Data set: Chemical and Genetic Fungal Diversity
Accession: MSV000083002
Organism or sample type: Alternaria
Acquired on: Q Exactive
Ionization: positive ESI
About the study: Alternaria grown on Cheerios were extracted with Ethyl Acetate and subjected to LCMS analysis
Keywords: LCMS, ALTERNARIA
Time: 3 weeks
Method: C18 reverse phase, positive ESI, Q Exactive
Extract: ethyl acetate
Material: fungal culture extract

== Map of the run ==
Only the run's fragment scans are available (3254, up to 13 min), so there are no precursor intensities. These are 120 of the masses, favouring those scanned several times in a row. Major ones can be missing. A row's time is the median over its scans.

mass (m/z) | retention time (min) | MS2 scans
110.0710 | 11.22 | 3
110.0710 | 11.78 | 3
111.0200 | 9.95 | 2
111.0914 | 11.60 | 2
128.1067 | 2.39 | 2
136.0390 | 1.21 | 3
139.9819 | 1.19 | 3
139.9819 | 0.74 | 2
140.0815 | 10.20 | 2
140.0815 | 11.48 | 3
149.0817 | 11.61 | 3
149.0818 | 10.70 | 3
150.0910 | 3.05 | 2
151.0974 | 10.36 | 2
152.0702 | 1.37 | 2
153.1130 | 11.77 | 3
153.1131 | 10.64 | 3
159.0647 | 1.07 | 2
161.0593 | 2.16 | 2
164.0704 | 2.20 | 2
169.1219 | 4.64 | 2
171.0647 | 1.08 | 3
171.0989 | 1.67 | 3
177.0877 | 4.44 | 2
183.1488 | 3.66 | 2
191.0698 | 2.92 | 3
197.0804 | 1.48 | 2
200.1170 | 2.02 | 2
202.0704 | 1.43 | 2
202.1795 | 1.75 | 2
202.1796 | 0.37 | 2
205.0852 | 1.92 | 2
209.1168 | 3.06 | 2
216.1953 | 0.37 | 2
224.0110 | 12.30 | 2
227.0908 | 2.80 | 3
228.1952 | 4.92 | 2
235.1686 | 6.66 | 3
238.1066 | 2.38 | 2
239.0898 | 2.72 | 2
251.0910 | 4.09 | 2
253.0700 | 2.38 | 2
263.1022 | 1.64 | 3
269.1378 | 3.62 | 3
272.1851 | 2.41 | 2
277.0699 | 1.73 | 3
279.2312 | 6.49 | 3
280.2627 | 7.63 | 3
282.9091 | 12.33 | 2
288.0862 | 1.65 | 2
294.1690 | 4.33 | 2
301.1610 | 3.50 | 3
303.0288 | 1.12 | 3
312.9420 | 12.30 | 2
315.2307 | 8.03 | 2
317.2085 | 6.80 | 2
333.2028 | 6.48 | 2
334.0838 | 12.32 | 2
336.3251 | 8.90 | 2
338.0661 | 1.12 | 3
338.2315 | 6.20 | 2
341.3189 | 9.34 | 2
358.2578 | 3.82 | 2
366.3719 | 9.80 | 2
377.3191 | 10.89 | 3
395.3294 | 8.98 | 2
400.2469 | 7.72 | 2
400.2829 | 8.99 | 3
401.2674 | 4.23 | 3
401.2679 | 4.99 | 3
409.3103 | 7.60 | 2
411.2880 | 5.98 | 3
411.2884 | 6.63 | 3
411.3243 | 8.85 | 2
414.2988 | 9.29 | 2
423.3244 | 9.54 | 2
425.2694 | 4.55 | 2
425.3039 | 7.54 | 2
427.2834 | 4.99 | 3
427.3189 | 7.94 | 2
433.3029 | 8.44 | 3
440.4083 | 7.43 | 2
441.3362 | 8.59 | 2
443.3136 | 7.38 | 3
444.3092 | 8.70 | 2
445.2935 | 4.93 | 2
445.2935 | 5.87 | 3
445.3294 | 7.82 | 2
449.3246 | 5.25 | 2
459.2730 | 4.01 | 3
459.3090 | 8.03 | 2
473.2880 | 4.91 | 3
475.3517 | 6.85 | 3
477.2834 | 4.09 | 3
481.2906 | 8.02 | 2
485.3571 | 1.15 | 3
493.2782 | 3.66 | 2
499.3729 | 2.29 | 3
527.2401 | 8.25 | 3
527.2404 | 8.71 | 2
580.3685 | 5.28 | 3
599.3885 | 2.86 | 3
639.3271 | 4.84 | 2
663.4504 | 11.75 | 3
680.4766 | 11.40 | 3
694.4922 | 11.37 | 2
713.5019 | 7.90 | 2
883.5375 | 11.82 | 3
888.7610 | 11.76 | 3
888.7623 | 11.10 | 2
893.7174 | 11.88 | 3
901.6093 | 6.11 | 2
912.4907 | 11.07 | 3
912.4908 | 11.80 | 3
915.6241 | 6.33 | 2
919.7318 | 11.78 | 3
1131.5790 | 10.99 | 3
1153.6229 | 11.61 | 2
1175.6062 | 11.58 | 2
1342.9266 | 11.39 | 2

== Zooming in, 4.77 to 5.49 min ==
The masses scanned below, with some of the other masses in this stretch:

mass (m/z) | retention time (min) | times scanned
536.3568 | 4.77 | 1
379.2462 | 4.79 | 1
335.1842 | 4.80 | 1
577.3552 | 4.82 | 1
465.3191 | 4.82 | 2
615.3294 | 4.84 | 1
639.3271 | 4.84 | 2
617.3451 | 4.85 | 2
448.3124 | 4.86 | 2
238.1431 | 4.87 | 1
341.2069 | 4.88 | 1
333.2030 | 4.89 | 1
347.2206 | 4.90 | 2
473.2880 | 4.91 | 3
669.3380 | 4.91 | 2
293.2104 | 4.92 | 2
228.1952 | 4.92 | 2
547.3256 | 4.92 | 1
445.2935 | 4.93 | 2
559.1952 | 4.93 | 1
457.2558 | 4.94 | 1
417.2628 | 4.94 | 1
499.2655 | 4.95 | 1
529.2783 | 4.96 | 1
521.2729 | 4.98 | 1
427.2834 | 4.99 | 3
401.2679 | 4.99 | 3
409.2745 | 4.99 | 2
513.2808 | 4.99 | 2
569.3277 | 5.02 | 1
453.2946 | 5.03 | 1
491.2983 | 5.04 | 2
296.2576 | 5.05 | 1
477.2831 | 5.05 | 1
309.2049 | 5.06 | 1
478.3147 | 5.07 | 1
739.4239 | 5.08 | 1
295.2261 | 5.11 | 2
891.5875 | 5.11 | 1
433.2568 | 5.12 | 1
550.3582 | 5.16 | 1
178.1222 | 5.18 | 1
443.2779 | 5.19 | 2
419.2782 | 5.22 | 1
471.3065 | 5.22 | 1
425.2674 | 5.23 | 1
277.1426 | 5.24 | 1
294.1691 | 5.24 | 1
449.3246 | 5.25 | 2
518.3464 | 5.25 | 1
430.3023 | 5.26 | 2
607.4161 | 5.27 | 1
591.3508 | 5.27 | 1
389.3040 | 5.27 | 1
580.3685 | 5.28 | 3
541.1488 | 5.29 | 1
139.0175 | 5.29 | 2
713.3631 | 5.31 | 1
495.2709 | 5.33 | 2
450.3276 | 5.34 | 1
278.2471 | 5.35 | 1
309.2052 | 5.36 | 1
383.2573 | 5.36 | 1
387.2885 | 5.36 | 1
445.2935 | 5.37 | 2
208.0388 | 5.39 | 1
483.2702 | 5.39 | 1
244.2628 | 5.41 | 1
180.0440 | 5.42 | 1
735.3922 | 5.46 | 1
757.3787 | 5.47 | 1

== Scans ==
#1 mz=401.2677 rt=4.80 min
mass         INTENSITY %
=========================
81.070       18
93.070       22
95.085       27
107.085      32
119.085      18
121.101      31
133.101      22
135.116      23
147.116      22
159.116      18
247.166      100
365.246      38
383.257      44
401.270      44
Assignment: Ion formula C25H37O4+; adduct and structure open.
Peak formulas, by exact mass: 401.270 precursor; 383.257 C25H35O3+; 365.246 C25H33O2+; 159.116 C12H15+; 147.116 C11H15+; 135.116 C10H15+; 133.101 C10H13+; 121.101 C9H13+; 119.085 C9H11+; 107.085 C8H11+; 95.085 C7H11+; 93.070 C7H9+; 81.070 C6H9+

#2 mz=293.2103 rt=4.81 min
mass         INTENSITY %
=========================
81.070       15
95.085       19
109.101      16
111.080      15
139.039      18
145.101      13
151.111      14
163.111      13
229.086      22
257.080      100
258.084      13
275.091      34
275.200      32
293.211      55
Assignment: Ion formula C18H29O3+; adduct and structure open.
Peak formulas, by exact mass: 293.211 precursor; 275.200 C18H27O2+; 163.111 C11H15O+; 151.111 C10H15O+; 145.101 C11H13+; 139.039 C7H7O3+; 111.080 C7H11O+; 109.101 C8H13+; 95.085 C7H11+; 81.070 C6H9+

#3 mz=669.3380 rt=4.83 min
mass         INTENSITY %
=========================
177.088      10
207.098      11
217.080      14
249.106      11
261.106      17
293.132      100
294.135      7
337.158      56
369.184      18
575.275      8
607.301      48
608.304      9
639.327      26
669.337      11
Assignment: Ion formula probably C24H46N12NaO9+.
Peak formulas, by exact mass: 669.337 precursor; 639.327 C23H44N12NaO8+; 607.301 C22H40N12NaO7+; 249.106 C8H14N6NaO2+; 217.080 C7H10N6NaO+
Chance of each structure for C24H46N12O9 [M+Na]+: COCN(COC)c1nc(NCOCNc2nc(N(COC)COC)nc(N(COC)COC)n2)nc(N(COC)COC)n1 (0.18); not listed (0.82)

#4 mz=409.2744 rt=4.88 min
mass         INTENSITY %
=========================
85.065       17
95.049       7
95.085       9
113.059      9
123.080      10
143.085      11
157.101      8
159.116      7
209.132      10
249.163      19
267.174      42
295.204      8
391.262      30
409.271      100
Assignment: Ion formula probably C27H37O3+.
Peak formulas, by exact mass: 409.271 precursor; 391.262 C27H35O2+; 295.204 C21H27O+; 267.174 C19H23O+; 249.163 C19H21+; 209.132 C16H17+; 159.116 C12H15+; 157.101 C12H13+; 143.085 C11H11+; 123.080 C8H11O+; 113.059 C6H9O2+; 95.085 C7H11+; 95.049 C6H7O+; 85.065 C5H9O+

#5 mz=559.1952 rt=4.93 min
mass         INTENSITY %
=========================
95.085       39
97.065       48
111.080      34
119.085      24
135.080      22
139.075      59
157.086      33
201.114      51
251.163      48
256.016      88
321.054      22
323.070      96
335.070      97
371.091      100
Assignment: Candidate ion formulas, none certain: C32H31O9+, score 0.61. Assuming C32H31O9+: fragments: 371.091 C23H15O5+, 157.086 C8H13O3+, 139.075 C8H11O2+, 135.080 C9H11O+, 119.085 C9H11+, 111.080 C7H11O+, 97.065 C6H9O+, 95.085 C7H11+.

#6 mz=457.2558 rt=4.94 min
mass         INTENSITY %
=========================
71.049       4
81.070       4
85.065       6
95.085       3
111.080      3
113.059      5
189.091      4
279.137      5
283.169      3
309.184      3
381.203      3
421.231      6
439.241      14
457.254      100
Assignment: Ion C25H38NaO6+, likely [M+Na]+ of C25H38O6; structure open. This scan alone may not settle the call.
Peak formulas, by exact mass: 457.254 precursor; 283.169 C19H23O2+; 189.091 C12H13O2+; 113.059 C6H9O2+; 111.080 C7H11O+; 95.085 C7H11+; 85.065 C5H9O+; 81.070 C6H9+; 71.049 C4H7O+
Chance of each structure for C25H38O6 [M+Na]+: CC(C)=CCCC(C)(O)C(O)CCC(C)=CCC1(C)C(=O)C(C)=C(O)C(C(=O)O)=C1C (in silico) (0.05); CC(=CCC1(C)C(=O)C(C)=C(O)C(C(=O)O)=C1C)CCC=C(C)CCC(O)C(C)(C)O (in silico) (0.05); not listed (0.90)

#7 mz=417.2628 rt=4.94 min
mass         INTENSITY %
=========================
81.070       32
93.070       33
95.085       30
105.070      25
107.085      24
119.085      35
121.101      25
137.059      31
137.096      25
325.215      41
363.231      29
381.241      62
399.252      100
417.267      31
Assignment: Ion formula C25H37O5+; adduct and structure open.
Peak formulas, by exact mass: 417.267 precursor; 399.252 C25H35O4+; 381.241 C25H33O3+; 363.231 C25H31O2+; 325.215 C22H29O2+; 137.096 C9H13O+; 137.059 C8H9O2+; 121.101 C9H13+; 119.085 C9H11+; 107.085 C8H11+; 105.070 C8H9+; 95.085 C7H11+; 93.070 C7H9+; 81.070 C6H9+

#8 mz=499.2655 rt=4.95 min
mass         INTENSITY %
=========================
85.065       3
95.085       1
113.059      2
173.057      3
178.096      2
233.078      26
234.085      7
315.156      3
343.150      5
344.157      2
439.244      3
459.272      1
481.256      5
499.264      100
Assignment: Ion C27H40NaO7+, likely [M+Na]+ of C27H40O7; structure open.
Peak formulas, by exact mass: 499.264 precursor; 481.256 C27H38NaO6+; 439.244 C25H36NaO5+; 343.150 C18H24NaO5+; 315.156 C17H24NaO4+; 234.085 C11H15NaO4+•; 233.078 C11H14NaO4+; 173.057 C9H10NaO2+; 113.059 C6H9O2+; 95.085 C7H11+; 85.065 C5H9O+
Chance of each structure for C27H40O7 [M+Na]+: asnovolin I, COC(=O)CCC1(C)C(C(C)(C)O)CCC(C)C12CC1(C)C(C)=C(C(=O)OC)C(=O)C(C)=C1O2 (0.13); not listed (0.87)

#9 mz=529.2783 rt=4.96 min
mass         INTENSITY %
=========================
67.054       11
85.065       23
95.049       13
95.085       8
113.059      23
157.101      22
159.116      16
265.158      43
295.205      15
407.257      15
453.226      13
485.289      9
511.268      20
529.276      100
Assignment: Ion formula C30H41O8+; adduct and structure open.
Peak formulas, by exact mass: 529.276 precursor; 511.268 C30H39O7+; 485.289 C29H41O6+; 453.226 C27H33O6+; 407.257 C27H35O3+; 295.205 C21H27O+; 265.158 C19H21O+; 159.116 C12H15+; 157.101 C12H13+; 113.059 C6H9O2+; 95.085 C7H11+; 95.049 C6H7O+; 85.065 C5H9O+; 67.054 C5H7+

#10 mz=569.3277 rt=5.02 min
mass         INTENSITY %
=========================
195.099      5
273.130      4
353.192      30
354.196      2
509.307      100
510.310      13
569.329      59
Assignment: Ion C28H50NaO10+, likely [M+Na]+ of C28H50O10; structure open. Class: Prenol lipids.
Peak formulas, by exact mass: 569.329 precursor; 509.307 C26H46NaO8+; 353.192 C17H30NaO6+; 195.099 C9H16NaO3+
Chance of each structure for C28H50O10 [M+Na]+: Cosmosporaside H, CC(=O)OC(CC(O)C(C)(O)CCC=C(C)C)C(C)=CCOC(C(O)CO)C(O)C(CO)OCC=C(C)C (0.18); not listed (0.82)

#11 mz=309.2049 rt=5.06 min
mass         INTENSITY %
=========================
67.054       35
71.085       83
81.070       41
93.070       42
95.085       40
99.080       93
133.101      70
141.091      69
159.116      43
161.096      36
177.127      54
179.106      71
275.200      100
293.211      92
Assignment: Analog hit: FA 18:2;O3 | [M+H-2H2O]+ | delta +15.9949 | +O. Ion formula C18H29O4+. Treat the relationship as a lead only.
Peak formulas, by exact mass: 179.106 C11H15O2+; 177.127 C12H17O+; 161.096 C11H13O+; 159.116 C12H15+; 141.091 C8H13O2+; 133.101 C10H13+; 99.080 C6H11O+; 95.085 C7H11+; 93.070 C7H9+; 81.070 C6H9+; 67.054 C5H7+

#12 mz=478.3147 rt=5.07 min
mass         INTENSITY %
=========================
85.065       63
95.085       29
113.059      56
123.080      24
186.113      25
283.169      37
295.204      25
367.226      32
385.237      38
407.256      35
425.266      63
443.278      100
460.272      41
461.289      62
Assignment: Ion formula C27H44NO6+; adduct and structure open. Class: Steroids and steroid derivatives.
Peak formulas, by exact mass: 461.289 C27H41O6+; 443.278 C27H39O5+; 425.266 C27H37O4+; 407.256 C27H35O3+; 385.237 C24H33O4+; 367.226 C24H31O3+; 186.113 C9H16NO3+; 123.080 C8H11O+; 113.059 C6H9O2+; 95.085 C7H11+; 85.065 C5H9O+

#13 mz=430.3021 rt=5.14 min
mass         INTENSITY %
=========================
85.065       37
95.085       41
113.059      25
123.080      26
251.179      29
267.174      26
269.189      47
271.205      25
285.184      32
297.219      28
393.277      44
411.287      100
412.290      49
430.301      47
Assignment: Ion formula probably C20H40N5O5+. The call may need more than this one scan.
Peak formulas, by exact mass: 430.301 precursor; 297.219 C19H27N3+•; 123.080 C8H11O+; 113.059 C6H9O2+; 95.085 C7H11+; 85.065 C5H9O+

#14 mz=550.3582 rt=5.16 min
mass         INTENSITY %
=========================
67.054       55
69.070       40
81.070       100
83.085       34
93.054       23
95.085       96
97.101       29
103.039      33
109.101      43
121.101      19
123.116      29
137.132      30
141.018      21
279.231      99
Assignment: Ion formula probably C27H52NO10+. Another ion of the same compound would help confirm this.
Peak formulas, by exact mass: 279.231 C18H31O2+; 141.018 C6H5O4+; 137.132 C10H17+; 123.116 C9H15+; 121.101 C9H13+; 109.101 C8H13+; 103.039 C4H7O3+; 97.101 C7H13+; 95.085 C7H11+; 93.054 C3H9O3+; 83.085 C6H11+; 81.070 C6H9+; 69.070 C5H9+; 67.054 C5H7+

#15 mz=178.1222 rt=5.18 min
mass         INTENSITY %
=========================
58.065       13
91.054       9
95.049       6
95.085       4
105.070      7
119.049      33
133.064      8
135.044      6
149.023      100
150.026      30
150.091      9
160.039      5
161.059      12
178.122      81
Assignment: Ion C11H16NO+, likely [M]+ of C11H16NO; structure open.

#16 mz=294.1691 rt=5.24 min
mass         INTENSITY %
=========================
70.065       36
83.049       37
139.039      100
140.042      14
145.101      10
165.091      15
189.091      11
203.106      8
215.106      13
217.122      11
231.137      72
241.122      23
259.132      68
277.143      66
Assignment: Ion formula C16H24NO4+; adduct and structure open.
Peak formulas, by exact mass: 277.143 C16H21O4+; 259.132 C16H19O3+; 241.122 C16H17O2+; 231.137 C15H19O2+; 217.122 C14H17O2+; 215.106 C14H15O2+; 203.106 C13H15O2+; 189.091 C12H13O2+; 165.091 C10H13O2+; 145.101 C11H13+; 139.039 C7H7O3+; 83.049 C5H7O+

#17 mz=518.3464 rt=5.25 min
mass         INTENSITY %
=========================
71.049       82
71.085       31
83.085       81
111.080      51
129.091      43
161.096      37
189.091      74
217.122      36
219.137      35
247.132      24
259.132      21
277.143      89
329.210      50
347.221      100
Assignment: Level 4: C30H48NO6+.
Peak formulas, by exact mass: 347.221 C21H31O4+; 329.210 C21H29O3+; 277.143 C16H21O4+; 259.132 C16H19O3+; 247.132 C15H19O3+; 219.137 C14H19O2+; 217.122 C14H17O2+; 189.091 C12H13O2+; 161.096 C11H13O+; 129.091 C7H13O2+; 111.080 C7H11O+; 83.085 C6H11+; 71.085 C5H11+; 71.049 C4H7O+

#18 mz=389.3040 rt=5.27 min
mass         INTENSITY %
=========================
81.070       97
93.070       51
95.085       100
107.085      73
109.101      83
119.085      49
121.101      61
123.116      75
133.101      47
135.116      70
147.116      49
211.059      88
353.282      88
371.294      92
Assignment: Ion formula C25H41O3+; adduct and structure open.
Peak formulas, by exact mass: 371.294 C25H39O2+; 353.282 C25H37O+; 147.116 C11H15+; 135.116 C10H15+; 133.101 C10H13+; 123.116 C9H15+; 121.101 C9H13+; 119.085 C9H11+; 109.101 C8H13+; 107.085 C8H11+; 95.085 C7H11+; 93.070 C7H9+; 81.070 C6H9+

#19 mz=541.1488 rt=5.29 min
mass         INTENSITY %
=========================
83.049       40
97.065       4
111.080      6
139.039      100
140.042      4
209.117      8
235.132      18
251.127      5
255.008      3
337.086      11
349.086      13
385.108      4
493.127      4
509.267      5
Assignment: Small ions: 139.039 C7H7O3+, 111.080 C7H11O+, 83.049 C5H7O+.

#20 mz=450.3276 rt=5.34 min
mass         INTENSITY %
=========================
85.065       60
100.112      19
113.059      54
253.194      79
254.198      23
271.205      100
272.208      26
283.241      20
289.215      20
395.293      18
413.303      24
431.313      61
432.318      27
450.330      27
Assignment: Ion C27H45O5+, likely [M+H]+ of C27H44O5; structure open. What was isolated is the M+1 isotope of that ion.

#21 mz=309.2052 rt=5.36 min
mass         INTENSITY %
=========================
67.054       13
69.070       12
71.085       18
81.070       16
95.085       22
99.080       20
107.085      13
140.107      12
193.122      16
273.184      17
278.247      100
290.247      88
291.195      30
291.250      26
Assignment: Ion formula C18H29O4+; adduct and structure open.

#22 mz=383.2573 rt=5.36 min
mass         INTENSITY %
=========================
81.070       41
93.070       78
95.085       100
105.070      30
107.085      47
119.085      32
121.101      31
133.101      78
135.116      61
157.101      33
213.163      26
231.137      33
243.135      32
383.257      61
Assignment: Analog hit: terpestacin | CC1=CCC2(C)C(=O)C(O)=C(C(C)CO)C2CC=C(C)C(O)CCC(C)=CCC1 | [M+H-H2O]+ | delta -2.0157 | -H2. That gives C25H35O3+. The link is tentative.
Peak formulas, by exact mass: 383.257 precursor; 231.137 C15H19O2+; 213.163 C16H21+; 157.101 C12H13+; 135.116 C10H15+; 133.101 C10H13+; 121.101 C9H13+; 119.085 C9H11+; 107.085 C8H11+; 105.070 C8H9+; 95.085 C7H11+; 93.070 C7H9+; 81.070 C6H9+

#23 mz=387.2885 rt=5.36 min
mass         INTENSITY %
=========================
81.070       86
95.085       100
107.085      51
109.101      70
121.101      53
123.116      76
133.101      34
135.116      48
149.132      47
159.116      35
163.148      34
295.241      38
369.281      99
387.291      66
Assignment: Small ions: 163.148 C12H19+, 159.116 C12H15+, 149.132 C11H17+, 135.116 C10H15+, 133.101 C10H13+, 123.116 C9H15+, 121.101 C9H13+, 109.101 C8H13+, 107.085 C8H11+, 95.085 C7H11+, 81.070 C6H9+.

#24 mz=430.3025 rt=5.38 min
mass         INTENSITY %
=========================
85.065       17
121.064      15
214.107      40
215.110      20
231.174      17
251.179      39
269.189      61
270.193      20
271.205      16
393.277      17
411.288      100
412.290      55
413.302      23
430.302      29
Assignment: Ion formula probably C27H41O4+. What was isolated is the M+1 isotope of that ion.

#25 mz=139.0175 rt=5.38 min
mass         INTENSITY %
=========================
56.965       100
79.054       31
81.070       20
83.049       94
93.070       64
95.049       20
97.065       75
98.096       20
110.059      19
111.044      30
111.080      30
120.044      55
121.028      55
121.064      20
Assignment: Probably not a sample metabolite as such: calcium adduct ion, CaC4H7N2O+. This scan alone may not settle the call.

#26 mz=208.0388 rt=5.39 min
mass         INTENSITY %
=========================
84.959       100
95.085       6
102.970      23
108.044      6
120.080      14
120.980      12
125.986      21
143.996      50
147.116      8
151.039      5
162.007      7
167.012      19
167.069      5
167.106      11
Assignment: Probably not a sample metabolite as such: calcium adduct ion, CaC7H10N3O2+.

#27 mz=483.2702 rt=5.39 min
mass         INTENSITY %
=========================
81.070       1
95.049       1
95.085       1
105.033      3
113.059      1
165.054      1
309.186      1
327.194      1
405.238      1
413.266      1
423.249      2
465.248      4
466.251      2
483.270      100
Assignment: Ion formula probably C27H40NaO6+. Another ion of the same compound would help confirm this.
Peak formulas, by exact mass: 483.270 precursor; 423.249 C25H36NaO4+; 405.238 C25H34NaO3+; 327.194 C21H27O3+; 165.054 C9H9O3+; 113.059 C6H9O2+; 105.033 C7H5O+; 95.085 C7H11+; 95.049 C6H7O+; 81.070 C6H9+

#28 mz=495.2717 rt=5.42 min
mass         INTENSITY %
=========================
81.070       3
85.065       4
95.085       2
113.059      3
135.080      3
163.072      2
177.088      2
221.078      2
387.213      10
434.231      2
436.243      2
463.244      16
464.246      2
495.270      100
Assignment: Small ions: 135.080 C9H11O+, 113.059 C6H9O2+, 95.085 C7H11+, 85.065 C5H9O+, 81.070 C6H9+.

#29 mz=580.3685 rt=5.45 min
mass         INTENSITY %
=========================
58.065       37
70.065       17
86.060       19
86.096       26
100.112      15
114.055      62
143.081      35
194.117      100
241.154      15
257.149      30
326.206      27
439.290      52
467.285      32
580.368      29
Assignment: [M+H]+ of C29H49N5O7; a weak lead is CCC(C)C1NC(=O)C2CCCN2C(=O)C(C(C)C)OC(=O)CCNC(=O)C(C)N(C)C(=O)C(C(C)C)N(C)C1=O or something close to it. Class: Peptidomimetics.
Peak formulas, by exact mass: 580.368 precursor; 467.285 C23H39N4O6+; 439.290 C22H39N4O5+; 326.206 C16H28N3O4+; 257.149 C12H21N2O4+; 241.154 C12H21N2O3+; 194.117 C11H16NO2+; 143.081 C6H11N2O2+; 114.055 C5H8NO2+; 100.112 C6H14N+; 86.096 C5H12N+; 86.060 C4H8NO+; 70.065 C4H8N+; 58.065 C3H8N+

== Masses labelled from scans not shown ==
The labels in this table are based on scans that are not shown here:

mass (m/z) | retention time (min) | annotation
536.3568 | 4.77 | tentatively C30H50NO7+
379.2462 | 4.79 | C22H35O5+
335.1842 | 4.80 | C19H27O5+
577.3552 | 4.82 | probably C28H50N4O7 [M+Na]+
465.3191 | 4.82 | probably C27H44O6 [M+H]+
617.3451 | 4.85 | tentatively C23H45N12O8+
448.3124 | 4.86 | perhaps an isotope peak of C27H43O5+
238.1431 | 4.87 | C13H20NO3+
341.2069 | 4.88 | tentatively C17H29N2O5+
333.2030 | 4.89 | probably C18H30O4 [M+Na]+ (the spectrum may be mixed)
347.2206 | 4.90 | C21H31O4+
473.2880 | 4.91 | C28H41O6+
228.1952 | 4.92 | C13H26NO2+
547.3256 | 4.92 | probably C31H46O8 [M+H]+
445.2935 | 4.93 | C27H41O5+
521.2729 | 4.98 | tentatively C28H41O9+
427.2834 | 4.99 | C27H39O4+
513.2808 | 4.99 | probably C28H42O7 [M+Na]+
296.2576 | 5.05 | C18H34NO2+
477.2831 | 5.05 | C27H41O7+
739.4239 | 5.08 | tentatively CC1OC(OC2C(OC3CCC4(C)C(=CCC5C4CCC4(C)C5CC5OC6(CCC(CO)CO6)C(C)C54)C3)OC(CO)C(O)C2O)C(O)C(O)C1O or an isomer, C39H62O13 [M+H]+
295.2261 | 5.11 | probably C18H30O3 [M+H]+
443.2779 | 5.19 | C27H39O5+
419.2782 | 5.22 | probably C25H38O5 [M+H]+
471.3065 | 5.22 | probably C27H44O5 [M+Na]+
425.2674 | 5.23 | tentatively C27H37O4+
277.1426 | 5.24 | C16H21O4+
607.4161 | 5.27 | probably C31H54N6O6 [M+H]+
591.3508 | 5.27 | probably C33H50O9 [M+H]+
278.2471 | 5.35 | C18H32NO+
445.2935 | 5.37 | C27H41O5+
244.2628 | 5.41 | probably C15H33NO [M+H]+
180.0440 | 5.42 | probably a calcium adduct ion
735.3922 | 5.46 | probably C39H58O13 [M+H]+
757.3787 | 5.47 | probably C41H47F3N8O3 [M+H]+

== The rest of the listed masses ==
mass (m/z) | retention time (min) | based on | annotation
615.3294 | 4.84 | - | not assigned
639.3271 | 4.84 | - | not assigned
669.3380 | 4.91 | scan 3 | tentatively C24H46N12NaO9+
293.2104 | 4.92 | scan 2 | C18H29O3+
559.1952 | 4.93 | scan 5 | not assigned
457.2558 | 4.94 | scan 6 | probably C25H38O6 [M+Na]+
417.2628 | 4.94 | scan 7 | C25H37O5+
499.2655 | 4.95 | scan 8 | probably C27H40O7 [M+Na]+
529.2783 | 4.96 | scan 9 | C30H41O8+
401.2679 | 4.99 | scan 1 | C25H37O4+
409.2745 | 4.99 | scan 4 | tentatively C27H37O3+
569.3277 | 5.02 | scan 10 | probably C28H50O10 [M+Na]+
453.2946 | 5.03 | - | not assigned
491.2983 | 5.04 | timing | probably [M+H]+ of the molecule that gives 513.2808 (C28H42O7)
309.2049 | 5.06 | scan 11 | C18H29O4+
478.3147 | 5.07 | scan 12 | C27H44NO6+
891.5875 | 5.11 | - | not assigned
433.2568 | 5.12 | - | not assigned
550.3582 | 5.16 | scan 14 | tentatively C27H52NO10+
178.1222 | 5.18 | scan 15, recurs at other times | probably C11H16NO [M]+ (perhaps background, or a peak's tail)
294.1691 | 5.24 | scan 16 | C16H24NO4+
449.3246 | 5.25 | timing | probably [M+H]+ of the molecule that gives 471.3065 (C27H44O5)
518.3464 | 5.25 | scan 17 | C30H48NO6+
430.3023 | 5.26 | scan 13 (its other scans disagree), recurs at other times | tentatively C20H40N5O5+ (perhaps background, or a peak's tail)
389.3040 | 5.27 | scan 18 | C25H41O3+
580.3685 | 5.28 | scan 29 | tentatively CCC(C)C1NC(=O)C2CCCN2C(=O)C(C(C)C)OC(=O)CCNC(=O)C(C)N(C)C(=O)C(C(C)C)N(C)C1=O or an isomer, C29H49N5O7 [M+H]+
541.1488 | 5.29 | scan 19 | not assigned
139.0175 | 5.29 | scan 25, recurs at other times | probably a calcium adduct ion (perhaps background, or a peak's tail)
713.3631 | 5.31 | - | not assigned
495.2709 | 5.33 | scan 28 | not assigned
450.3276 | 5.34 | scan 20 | perhaps an isotope peak of C27H45O5+
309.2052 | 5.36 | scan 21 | probably C18H29O4+
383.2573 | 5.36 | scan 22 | C25H35O3+
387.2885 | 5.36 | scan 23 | not assigned
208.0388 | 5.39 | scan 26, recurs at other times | probably a calcium adduct ion (perhaps background, or a peak's tail)
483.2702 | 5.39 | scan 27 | tentatively C27H40NaO6+

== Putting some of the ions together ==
- At 4.99 min, 2 masses probably come from one molecule, C28H42O7: 513.2808 [M+Na]+ and 491.2983 [M+H]+.
- At 5.22 min, 2 masses probably come from one molecule, C27H44O5: 471.3065 [M+Na]+ and 449.3246 [M+H]+.